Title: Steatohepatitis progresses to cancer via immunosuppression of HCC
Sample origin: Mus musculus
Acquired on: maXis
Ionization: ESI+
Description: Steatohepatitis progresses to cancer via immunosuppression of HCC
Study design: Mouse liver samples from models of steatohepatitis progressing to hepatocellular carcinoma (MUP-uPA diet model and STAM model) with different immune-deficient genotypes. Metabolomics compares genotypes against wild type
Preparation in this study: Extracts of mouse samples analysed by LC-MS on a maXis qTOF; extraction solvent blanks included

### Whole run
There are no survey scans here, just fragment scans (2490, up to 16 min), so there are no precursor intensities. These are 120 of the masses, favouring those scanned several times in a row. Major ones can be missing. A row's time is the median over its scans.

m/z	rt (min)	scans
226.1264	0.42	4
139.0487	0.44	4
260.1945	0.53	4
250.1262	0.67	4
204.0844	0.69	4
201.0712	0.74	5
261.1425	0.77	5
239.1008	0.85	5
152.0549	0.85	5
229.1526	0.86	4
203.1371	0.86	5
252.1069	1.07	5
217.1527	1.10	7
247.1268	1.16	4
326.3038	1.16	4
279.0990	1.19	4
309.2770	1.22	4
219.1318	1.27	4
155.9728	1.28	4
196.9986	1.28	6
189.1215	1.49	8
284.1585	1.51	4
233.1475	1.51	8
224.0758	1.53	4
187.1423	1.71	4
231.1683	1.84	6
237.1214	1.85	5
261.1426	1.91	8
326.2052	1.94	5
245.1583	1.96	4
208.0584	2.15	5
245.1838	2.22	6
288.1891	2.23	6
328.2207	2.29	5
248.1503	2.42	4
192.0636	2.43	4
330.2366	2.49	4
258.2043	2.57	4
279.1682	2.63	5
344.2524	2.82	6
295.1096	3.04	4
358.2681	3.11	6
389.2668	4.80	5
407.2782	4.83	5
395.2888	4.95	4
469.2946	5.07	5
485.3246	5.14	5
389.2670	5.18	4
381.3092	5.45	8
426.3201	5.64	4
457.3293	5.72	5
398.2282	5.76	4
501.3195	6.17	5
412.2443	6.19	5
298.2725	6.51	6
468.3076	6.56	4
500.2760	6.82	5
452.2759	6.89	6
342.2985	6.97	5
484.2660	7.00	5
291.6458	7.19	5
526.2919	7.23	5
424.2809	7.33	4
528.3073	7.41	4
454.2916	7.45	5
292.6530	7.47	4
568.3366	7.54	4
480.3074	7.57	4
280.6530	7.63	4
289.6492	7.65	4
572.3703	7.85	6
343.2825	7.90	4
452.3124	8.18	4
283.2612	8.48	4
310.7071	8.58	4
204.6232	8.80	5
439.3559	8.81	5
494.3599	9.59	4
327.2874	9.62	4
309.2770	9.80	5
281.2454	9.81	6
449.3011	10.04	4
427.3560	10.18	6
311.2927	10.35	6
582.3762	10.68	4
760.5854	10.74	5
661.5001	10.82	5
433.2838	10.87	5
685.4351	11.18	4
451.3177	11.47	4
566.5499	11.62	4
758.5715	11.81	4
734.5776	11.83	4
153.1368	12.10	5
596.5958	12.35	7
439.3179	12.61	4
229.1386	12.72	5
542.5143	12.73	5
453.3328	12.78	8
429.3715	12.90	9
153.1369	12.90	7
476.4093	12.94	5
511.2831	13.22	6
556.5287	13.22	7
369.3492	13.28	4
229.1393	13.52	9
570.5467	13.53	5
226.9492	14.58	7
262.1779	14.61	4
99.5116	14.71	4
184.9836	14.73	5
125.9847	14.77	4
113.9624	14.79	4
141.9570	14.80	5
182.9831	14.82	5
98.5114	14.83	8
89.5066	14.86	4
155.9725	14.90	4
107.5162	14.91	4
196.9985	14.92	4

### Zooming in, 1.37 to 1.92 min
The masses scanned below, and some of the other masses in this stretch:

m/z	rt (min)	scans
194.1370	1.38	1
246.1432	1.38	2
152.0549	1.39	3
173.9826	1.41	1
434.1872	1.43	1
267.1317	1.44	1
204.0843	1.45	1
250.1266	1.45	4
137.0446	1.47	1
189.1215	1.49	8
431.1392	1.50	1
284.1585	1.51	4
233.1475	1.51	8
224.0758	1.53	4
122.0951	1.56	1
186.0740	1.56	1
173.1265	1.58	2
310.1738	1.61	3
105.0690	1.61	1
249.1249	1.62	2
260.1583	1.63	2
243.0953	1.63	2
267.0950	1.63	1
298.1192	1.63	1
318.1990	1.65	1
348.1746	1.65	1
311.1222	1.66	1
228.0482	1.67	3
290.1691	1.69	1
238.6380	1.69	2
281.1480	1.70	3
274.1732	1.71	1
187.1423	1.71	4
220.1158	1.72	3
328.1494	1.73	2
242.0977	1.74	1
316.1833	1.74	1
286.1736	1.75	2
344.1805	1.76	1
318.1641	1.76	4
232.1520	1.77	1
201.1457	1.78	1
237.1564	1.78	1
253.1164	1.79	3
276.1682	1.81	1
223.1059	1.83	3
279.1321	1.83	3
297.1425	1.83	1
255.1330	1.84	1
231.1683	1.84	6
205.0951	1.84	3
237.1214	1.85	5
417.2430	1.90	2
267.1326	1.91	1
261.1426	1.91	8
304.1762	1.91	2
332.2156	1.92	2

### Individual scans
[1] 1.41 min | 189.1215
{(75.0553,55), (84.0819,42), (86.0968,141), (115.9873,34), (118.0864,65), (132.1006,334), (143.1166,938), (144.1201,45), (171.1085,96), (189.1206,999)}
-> C8H17N2O3+; most likely C8H16N2O3 as [M+H]+. No structure assigned. Likely class: Carboxylic acids and derivatives.
Peak formulas, by exact mass:
189.1206 = C8H17N2O3+ precursor
143.1166 = C7H15N2O+ loss of CH2O2
132.1006 = C6H14NO2+ loss of C2H3NO
118.0864 = C5H12NO2+ loss of C3H5NO
86.0968 = C5H12N+
75.0553 = C2H7N2O+
Ranked candidates for C8H16N2O3 [M+H]+:
17% Gly-Ile, CCC(C)C(NC(=O)CN)C(=O)O
83% none of these

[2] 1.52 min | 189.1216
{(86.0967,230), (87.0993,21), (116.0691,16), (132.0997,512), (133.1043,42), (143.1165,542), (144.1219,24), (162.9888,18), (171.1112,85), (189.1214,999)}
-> The ion is C8H17N2O3+. Likely class: Carboxylic acids and derivatives.
Peak formulas, by exact mass:
189.1214 = C8H17N2O3+ precursor
171.1112 = C8H15N2O2+ loss of H2O
143.1165 = C7H15N2O+ loss of CH2O2
132.0997 = C6H14NO2+ loss of C2H3NO
86.0967 = C5H12N+

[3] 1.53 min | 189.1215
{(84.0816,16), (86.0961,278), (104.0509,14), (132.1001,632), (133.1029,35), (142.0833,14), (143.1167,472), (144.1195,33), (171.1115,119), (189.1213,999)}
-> The ion is C8H17N2O3+. Likely class: Carboxylic acids and derivatives.
Peak formulas, by exact mass:
189.1213 = C8H17N2O3+ precursor
171.1115 = C8H15N2O2+ loss of H2O
143.1167 = C7H15N2O+ loss of CH2O2
132.1001 = C6H14NO2+ loss of C2H3NO
86.0961 = C5H12N+

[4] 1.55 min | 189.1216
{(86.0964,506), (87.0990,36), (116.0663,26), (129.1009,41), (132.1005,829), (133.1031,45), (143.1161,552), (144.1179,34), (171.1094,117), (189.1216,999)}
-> The ion is C8H17N2O3+. Likely class: Carboxylic acids and derivatives.
Peak formulas, by exact mass:
189.1216 = C8H17N2O3+ precursor
143.1161 = C7H15N2O+ loss of CH2O2
132.1005 = C6H14NO2+ loss of C2H3NO
129.1009 = C6H13N2O+ loss of C2H4O2
86.0964 = C5H12N+

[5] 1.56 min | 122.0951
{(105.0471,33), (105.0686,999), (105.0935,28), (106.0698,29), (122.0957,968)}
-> The ion is C8H12N+. Likely class: Benzene and substituted derivatives.
Peak formulas, by exact mass:
122.0957 = C8H12N+ precursor
105.0686 = C8H9+ loss of NH3

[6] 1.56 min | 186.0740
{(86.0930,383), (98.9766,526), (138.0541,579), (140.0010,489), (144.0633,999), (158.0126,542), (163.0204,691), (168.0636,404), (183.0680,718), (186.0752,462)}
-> The ion is C8H12NO4+. This scan alone may not settle the call. Some main peaks are unassigned, so the spectrum may be mixed.

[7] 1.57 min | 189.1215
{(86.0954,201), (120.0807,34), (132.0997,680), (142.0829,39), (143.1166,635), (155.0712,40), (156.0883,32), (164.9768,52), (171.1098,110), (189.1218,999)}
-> The ion is C8H17N2O3+. Likely class: Carboxylic acids and derivatives.
Peak formulas, by exact mass:
189.1218 = C8H17N2O3+ precursor
143.1166 = C7H15N2O+ loss of CH2O2
132.0997 = C6H14NO2+ loss of C2H3NO
86.0954 = C5H12N+

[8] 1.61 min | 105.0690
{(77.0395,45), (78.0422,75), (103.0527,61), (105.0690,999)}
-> The ion is C8H9+. This scan alone may not settle the call.

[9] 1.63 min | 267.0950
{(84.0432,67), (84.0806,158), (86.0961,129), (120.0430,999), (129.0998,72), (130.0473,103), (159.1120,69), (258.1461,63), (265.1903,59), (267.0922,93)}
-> [M+H]+ of C12H14N2O5; a weak lead is Aminobenzoyl-glutamate, Nc1ccc(C(=O)NC(CCC(=O)O)C(=O)O)cc1 or something close to it. This scan alone may not settle the call.
Peak formulas, by exact mass:
267.0922 = C12H15N2O5+ precursor
120.0430 = C7H6NO+
84.0806 = C5H10N+
84.0432 = C4H6NO+
Ranked candidates for C12H14N2O5 [M+H]+:
19% Aminobenzoyl-glutamate, Nc1ccc(C(=O)NC(CCC(=O)O)C(=O)O)cc1
81% none of these

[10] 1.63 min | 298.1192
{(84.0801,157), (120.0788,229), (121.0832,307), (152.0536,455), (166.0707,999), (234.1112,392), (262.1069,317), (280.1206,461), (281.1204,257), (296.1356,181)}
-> Fragments with one fitting formula: 84.0801 C5H10N+. Often a marker: 84.0801 (lysine or pipecolate immonium); isomers are possible.

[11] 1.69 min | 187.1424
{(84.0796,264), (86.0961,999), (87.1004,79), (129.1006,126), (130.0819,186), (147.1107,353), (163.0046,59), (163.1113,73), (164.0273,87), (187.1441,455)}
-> C9H19N2O2+; most likely C9H18N2O2 as [M+H]+. No structure assigned. This scan alone may not settle the call.
Peak formulas, by exact mass:
187.1441 = C9H19N2O2+ precursor
147.1107 = C6H15N2O2+ loss of C3H4
129.1006 = C6H13N2O+ loss of C3H6O
86.0961 = C5H12N+
84.0796 = C5H10N+

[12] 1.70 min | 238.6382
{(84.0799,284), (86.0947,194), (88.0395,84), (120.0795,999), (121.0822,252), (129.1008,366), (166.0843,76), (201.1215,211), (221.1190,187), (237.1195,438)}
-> Unassigned.

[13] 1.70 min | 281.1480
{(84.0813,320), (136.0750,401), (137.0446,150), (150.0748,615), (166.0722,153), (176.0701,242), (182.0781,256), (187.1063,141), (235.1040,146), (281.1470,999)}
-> [M+H]+ of C14H20N2O4; a weak lead is Tyrosyl-Valine, CC(C)C(NC(=O)C(N)Cc1ccc(O)cc1)C(=O)O or something close to it. Likely class: Carboxylic acids and derivatives. This scan alone may not settle the call.
Peak formulas, by exact mass:
281.1470 = C14H21N2O4+ precursor
187.1063 = C8H15N2O3+ loss of C6H6O
176.0701 = C10H10NO2+
166.0722 = C8H10N2O2+•
150.0748 = C5H12NO4+
136.0750 = C8H10NO+
84.0813 = C5H10N+
Ranked candidates for C14H20N2O4 [M+H]+:
19% Tyrosyl-Valine, CC(C)C(NC(=O)C(N)Cc1ccc(O)cc1)C(=O)O
81% none of these

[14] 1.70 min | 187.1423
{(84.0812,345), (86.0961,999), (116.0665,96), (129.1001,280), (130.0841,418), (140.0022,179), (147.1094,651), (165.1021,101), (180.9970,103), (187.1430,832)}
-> C9H19N2O2+; most likely C9H18N2O2 as [M+H]+. No structure assigned. This scan alone may not settle the call.
Peak formulas, by exact mass:
187.1430 = C9H19N2O2+ precursor
130.0841 = C6H12NO2+ loss of C3H7N
129.1001 = C6H13N2O+ loss of C3H6O
86.0961 = C5H12N+
84.0812 = C5H10N+

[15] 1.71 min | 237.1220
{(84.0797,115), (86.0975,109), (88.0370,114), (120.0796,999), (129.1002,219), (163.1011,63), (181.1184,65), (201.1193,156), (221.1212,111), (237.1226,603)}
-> C12H17N2O3+; most likely C12H16N2O3 as [M+H]+. No structure assigned.
Peak formulas, by exact mass:
237.1226 = C12H17N2O3+ precursor
129.1002 = C6H13N2O+
120.0796 = C8H10N+
84.0797 = C5H10N+

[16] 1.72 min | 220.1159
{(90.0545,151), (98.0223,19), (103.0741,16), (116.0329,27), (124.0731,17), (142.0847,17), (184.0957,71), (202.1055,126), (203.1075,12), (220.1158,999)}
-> Neutral formula C9H17NO5 ([M+H]+); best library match pantothenic acid, SMILES CC(C)(CO)C(O)C(=O)NCCC(=O)O. Belongs to Organic oxygen compounds > Organooxygen compounds.
Peak formulas, by exact mass:
220.1158 = C9H18NO5+ precursor
202.1055 = C9H16NO4+ loss of H2O
184.0957 = C9H14NO3+ loss of 2 H2O
142.0847 = C7H12NO2+ loss of C2H6O3
116.0329 = C4H6NO3+ (piece *C(=O)NCCC(=O)O)
103.0741 = C5H11O2+ (piece *C(O)C(C)(C)CO)
98.0223 = C4H4NO2+
90.0545 = C3H8NO2+

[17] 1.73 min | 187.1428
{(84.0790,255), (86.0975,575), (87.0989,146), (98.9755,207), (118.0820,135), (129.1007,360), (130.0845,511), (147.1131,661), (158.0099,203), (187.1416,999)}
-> Tentative composition C9H19N2O2+.

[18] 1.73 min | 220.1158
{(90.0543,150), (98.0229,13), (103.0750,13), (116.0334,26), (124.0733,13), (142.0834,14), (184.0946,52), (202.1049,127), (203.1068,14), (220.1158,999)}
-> Putatively pantothenic acid (C9H17NO5, [M+H]+): CC(C)(CO)C(O)C(=O)NCCC(=O)O. Compound class: Organic oxygen compounds > Organooxygen compounds.
Peak formulas, by exact mass:
220.1158 = C9H18NO5+ precursor
202.1049 = C9H16NO4+ loss of H2O
184.0946 = C9H14NO3+ loss of 2 H2O
116.0334 = C4H6NO3+ (piece *C(=O)NCCC(=O)O)
103.0750 = C5H11O2+ (piece *C(O)C(C)(C)CO)
98.0229 = C4H4NO2+
90.0543 = C3H8NO2+

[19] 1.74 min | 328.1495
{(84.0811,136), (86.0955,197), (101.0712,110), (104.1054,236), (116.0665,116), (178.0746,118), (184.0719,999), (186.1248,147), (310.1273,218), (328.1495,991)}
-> Tentatively the lipid LPC 4:0 (C12H26NO7P, [M+H]+). This scan alone may not settle the call.
Peak formulas, by exact mass:
328.1495 = C12H27NO7P+ precursor
184.0719 = C5H15NO4P+
104.1054 = C5H14NO+
86.0955 = C5H12N+
84.0811 = C5H10N+

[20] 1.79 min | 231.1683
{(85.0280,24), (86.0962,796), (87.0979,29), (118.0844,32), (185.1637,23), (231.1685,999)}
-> [M+H]+ of C11H22N2O3; a weak lead is H-Ile-Val-OH, CCC(C)C(N)C(=O)NC(C(=O)O)C(C)C or something close to it. Likely class: Carboxylic acids and derivatives.
Peak formulas, by exact mass:
231.1685 = C11H23N2O3+ precursor
86.0962 = C5H12N+

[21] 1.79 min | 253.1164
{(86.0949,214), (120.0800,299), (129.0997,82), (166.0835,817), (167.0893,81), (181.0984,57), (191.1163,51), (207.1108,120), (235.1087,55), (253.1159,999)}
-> The ion is C12H17N2O4+. This scan alone may not settle the call.

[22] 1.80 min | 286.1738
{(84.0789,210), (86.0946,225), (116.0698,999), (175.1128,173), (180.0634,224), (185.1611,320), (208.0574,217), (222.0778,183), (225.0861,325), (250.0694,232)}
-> The ion is C13H24N3O4+. This scan alone may not settle the call.

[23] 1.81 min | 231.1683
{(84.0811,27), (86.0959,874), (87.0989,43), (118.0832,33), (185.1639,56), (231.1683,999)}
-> [M+H]+ of C11H22N2O3; a weak lead is H-Ile-Val-OH, CCC(C)C(N)C(=O)NC(C(=O)O)C(C)C or something close to it. Likely class: Carboxylic acids and derivatives.
Peak formulas, by exact mass:
231.1683 = C11H23N2O3+ precursor
185.1639 = C10H21N2O+ loss of CH2O2
86.0959 = C5H12N+

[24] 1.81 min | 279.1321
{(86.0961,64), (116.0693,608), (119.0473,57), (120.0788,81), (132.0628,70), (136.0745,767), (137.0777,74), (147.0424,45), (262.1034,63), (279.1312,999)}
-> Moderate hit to tyrosyl-proline, C1CC(C(=O)O)N(C(=O)C(N)Cc2ccc(O)cc2)C1; C14H18N2O4 as [M+H]+. The formula is firmer than the structure. Class: Carboxylic acids and derivatives.
Peak formulas, by exact mass:
279.1312 = C14H19N2O4+ precursor
262.1034 = C14H16NO4+ loss of NH3
147.0424 = C9H7O2+
136.0745 = C8H10NO+
120.0788 = C8H10N+
119.0473 = C8H7O+
116.0693 = C5H10NO2+
86.0961 = C5H12N+

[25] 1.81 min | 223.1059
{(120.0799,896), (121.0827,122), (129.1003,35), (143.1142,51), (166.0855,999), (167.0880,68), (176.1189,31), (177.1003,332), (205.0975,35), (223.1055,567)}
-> [M+H]+, C11H14N2O3, NCC(=O)NC(Cc1ccccc1)C(=O)O, Glycyl-L-phenylalanine [level 2]. Compound class: Organic acids and derivatives / Carboxylic acids and derivatives.
Peak formulas, by exact mass:
223.1055 = C11H15N2O3+ precursor
177.1003 = C10H13N2O+ loss of CH2O2
166.0855 = C9H12NO2+ (piece *NC(Cc1ccccc1)C(=O)O)
120.0799 = C8H10N+ phenylalanine immonium

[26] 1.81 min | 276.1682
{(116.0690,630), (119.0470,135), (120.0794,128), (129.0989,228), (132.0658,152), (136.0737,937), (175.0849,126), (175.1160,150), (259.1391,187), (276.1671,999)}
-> The ion is C15H22N3O2+. Likely class: Carboxylic acids and derivatives.
Peak formulas, by exact mass:
276.1671 = C15H22N3O2+ precursor
175.0849 = C10H11N2O+
136.0737 = C8H10NO+
120.0794 = C8H10N+
116.0690 = C5H10NO2+
Ranked candidates for C15H21N3O2 [M+H]+:
21% 3-(4-aminobutyl)-6-benzylpiperazine-2,5-dione, NCCCCC1NC(=O)C(Cc2ccccc2)NC1=O
6% CC(C)C1(C)N=C(C(N)Cc2ccc(O)cc2)NC1=O
73% none of these

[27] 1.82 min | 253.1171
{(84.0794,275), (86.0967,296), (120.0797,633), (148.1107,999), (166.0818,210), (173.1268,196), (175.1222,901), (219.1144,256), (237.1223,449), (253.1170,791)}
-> C12H17N2O4+; most likely C12H16N2O4 as [M+H]+. No structure assigned. This scan alone may not settle the call.
Peak formulas, by exact mass:
253.1170 = C12H17N2O4+ precursor
175.1222 = C11H15N2+ loss of CH2O4
148.1107 = C10H14N+
120.0797 = C8H10N+
86.0967 = C5H12N+
84.0794 = C5H10N+
Ranked candidates for C12H16N2O4 [M+H]+:
15% Ser-phe, NC(CO)C(=O)NC(Cc1ccccc1)C(=O)O
85% none of these

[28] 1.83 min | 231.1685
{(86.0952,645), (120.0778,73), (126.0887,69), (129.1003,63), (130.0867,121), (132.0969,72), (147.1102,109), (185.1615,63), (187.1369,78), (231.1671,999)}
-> C11H23N2O3+; most likely C11H22N2O3 as [M+H]+. No structure assigned. Likely class: Carboxylic acids and derivatives. This scan alone may not settle the call.
Peak formulas, by exact mass:
231.1671 = C11H23N2O3+ precursor
129.1003 = C6H13N2O+
86.0952 = C5H12N+

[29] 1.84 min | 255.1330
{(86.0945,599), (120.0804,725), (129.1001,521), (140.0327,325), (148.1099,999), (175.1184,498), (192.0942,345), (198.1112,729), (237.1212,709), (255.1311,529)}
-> Tentative composition C12H19N2O4+.
Peak formulas, by exact mass:
255.1311 = C12H19N2O4+ precursor
237.1212 = C12H17N2O3+ loss of H2O
198.1112 = C10H16NO3+ loss of C2H3NO
148.1099 = C10H14N+
140.0327 = C6H6NO3+
129.1001 = C6H13N2O+
120.0804 = C8H10N+

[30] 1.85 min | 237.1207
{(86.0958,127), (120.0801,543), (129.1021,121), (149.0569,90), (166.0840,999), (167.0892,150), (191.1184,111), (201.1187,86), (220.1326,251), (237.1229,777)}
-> C12H17N2O3+; most likely C12H16N2O3 as [M+H]+. No structure assigned. Likely class: Carboxylic acids and derivatives. This scan alone may not settle the call.
Peak formulas, by exact mass:
237.1229 = C12H17N2O3+ precursor
166.0840 = C9H12NO2+ loss of C3H5NO
129.1021 = C6H13N2O+
120.0801 = C8H10N+
86.0958 = C5H12N+
Ranked candidates for C12H16N2O3 [M+H]+:
13% Ala-phe, CC(N)C(=O)NC(Cc1ccccc1)C(=O)O
8% beta-Ala-Phe, NCCC(=O)NC(Cc1ccccc1)C(=O)O
3% 2-[[2-(methylamino)acetyl]amino]-3-phenylpropanoic acid, CNCC(=O)NC(Cc1ccccc1)C(=O)O (in silico)
76% none of these

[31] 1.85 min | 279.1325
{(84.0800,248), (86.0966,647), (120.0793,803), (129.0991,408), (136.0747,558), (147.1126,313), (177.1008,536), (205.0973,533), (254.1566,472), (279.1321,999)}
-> The ion is C14H19N2O4+. This scan alone may not settle the call.

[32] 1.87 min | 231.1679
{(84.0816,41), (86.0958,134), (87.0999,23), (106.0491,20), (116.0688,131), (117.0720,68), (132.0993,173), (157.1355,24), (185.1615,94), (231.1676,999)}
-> The ion is C11H23N2O3+. This scan alone may not settle the call.

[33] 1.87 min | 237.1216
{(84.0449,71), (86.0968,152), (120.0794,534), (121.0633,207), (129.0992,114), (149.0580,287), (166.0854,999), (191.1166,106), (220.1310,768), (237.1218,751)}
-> C12H17N2O3+; most likely C12H16N2O3 as [M+H]+. No structure assigned. Likely class: Carboxylic acids and derivatives. This scan alone may not settle the call.
Peak formulas, by exact mass:
237.1218 = C12H17N2O3+ precursor
191.1166 = C11H15N2O+ loss of CH2O2
166.0854 = C9H12NO2+ loss of C3H5NO
149.0580 = C9H9O2+ loss of C3H8N2O
121.0633 = C8H9O+
120.0794 = C8H10N+
86.0968 = C5H12N+
84.0449 = C4H6NO+
Ranked candidates for C12H16N2O3 [M+H]+:
23% Ala-phe, CC(N)C(=O)NC(Cc1ccccc1)C(=O)O
5% beta-Ala-Phe, NCCC(=O)NC(Cc1ccccc1)C(=O)O
72% none of these

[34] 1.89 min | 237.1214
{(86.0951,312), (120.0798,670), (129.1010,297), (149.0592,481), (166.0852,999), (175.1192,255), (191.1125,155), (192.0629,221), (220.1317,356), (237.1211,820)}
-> [M+H]+ of C12H16N2O3; a weak lead is Ala-phe, CC(N)C(=O)NC(Cc1ccccc1)C(=O)O or something close to it. Likely class: Carboxylic acids and derivatives.
Peak formulas, by exact mass:
237.1211 = C12H17N2O3+ precursor
192.0629 = C10H10NO3+ loss of C2H7N
166.0852 = C9H12NO2+ loss of C3H5NO
149.0592 = C9H9O2+ loss of C3H8N2O
129.1010 = C6H13N2O+
120.0798 = C8H10N+
86.0951 = C5H12N+
Ranked candidates for C12H16N2O3 [M+H]+:
23% Ala-phe, CC(N)C(=O)NC(Cc1ccccc1)C(=O)O
16% beta-Ala-Phe, NCCC(=O)NC(Cc1ccccc1)C(=O)O
61% none of these

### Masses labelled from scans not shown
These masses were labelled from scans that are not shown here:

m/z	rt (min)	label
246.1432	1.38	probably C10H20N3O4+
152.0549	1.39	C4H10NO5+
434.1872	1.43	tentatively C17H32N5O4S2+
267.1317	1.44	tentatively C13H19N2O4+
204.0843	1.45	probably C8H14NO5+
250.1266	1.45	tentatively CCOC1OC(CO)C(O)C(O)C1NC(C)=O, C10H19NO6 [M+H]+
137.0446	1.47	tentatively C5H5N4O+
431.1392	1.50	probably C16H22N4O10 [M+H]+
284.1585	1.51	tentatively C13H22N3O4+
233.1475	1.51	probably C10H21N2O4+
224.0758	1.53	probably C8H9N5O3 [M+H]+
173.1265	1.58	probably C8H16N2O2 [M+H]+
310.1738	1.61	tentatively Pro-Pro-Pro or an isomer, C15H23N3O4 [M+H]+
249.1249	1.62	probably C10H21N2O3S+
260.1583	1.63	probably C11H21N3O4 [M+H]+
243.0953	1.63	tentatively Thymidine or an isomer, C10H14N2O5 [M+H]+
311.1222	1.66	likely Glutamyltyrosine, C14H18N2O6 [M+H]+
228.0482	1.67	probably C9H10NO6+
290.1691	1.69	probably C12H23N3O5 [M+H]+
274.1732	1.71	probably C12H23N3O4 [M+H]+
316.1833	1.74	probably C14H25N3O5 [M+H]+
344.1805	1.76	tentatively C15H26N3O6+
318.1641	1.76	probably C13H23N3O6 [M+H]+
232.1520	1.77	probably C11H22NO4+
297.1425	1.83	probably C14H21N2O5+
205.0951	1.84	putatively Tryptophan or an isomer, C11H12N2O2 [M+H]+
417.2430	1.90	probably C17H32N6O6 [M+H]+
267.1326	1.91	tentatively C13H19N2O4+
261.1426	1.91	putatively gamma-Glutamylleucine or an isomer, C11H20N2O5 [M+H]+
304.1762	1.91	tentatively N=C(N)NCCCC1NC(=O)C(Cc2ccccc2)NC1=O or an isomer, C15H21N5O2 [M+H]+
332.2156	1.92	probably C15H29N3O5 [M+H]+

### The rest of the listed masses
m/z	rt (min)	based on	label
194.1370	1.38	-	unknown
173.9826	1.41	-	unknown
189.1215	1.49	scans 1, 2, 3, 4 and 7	probably C8H16N2O3 [M+H]+
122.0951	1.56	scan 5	C8H12N+
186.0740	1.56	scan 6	probably C8H12NO4+ (the spectrum may be mixed)
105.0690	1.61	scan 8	probably C8H9+
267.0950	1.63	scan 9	tentatively Aminobenzoyl-glutamate or an isomer, C12H14N2O5 [M+H]+
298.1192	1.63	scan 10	unknown
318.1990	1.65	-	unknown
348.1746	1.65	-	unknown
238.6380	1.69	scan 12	unknown
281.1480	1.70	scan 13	tentatively Tyrosyl-Valine or an isomer, C14H20N2O4 [M+H]+
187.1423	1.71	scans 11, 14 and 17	probably C9H18N2O2 [M+H]+
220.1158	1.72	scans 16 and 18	putatively pantothenic acid, C9H17NO5 [M+H]+
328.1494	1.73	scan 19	tentatively LPC 4:0, C12H26NO7P [M+H]+
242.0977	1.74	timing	probably [M+Na]+ of the molecule that gives 220.1158 (putatively pantothenic acid)
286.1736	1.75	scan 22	probably C13H24N3O4+
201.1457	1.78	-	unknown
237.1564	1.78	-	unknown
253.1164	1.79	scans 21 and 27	probably C12H16N2O4 [M+H]+
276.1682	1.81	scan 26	C15H22N3O2+
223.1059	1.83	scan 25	putatively Glycyl-L-phenylalanine, C11H14N2O3 [M+H]+
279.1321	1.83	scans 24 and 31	tentatively tyrosyl-proline or an isomer, C14H18N2O4 [M+H]+
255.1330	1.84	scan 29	tentatively C12H19N2O4+
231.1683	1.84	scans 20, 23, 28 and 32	tentatively H-Ile-Val-OH or an isomer, C11H22N2O3 [M+H]+
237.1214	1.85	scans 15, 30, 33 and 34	tentatively Ala-phe or an isomer, C12H16N2O3 [M+H]+

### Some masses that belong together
- At 1.72 min, 2 masses probably come from one molecule, putatively pantothenic acid (C9H17NO5): 220.1158 [M+H]+ and 242.0977 [M+Na]+.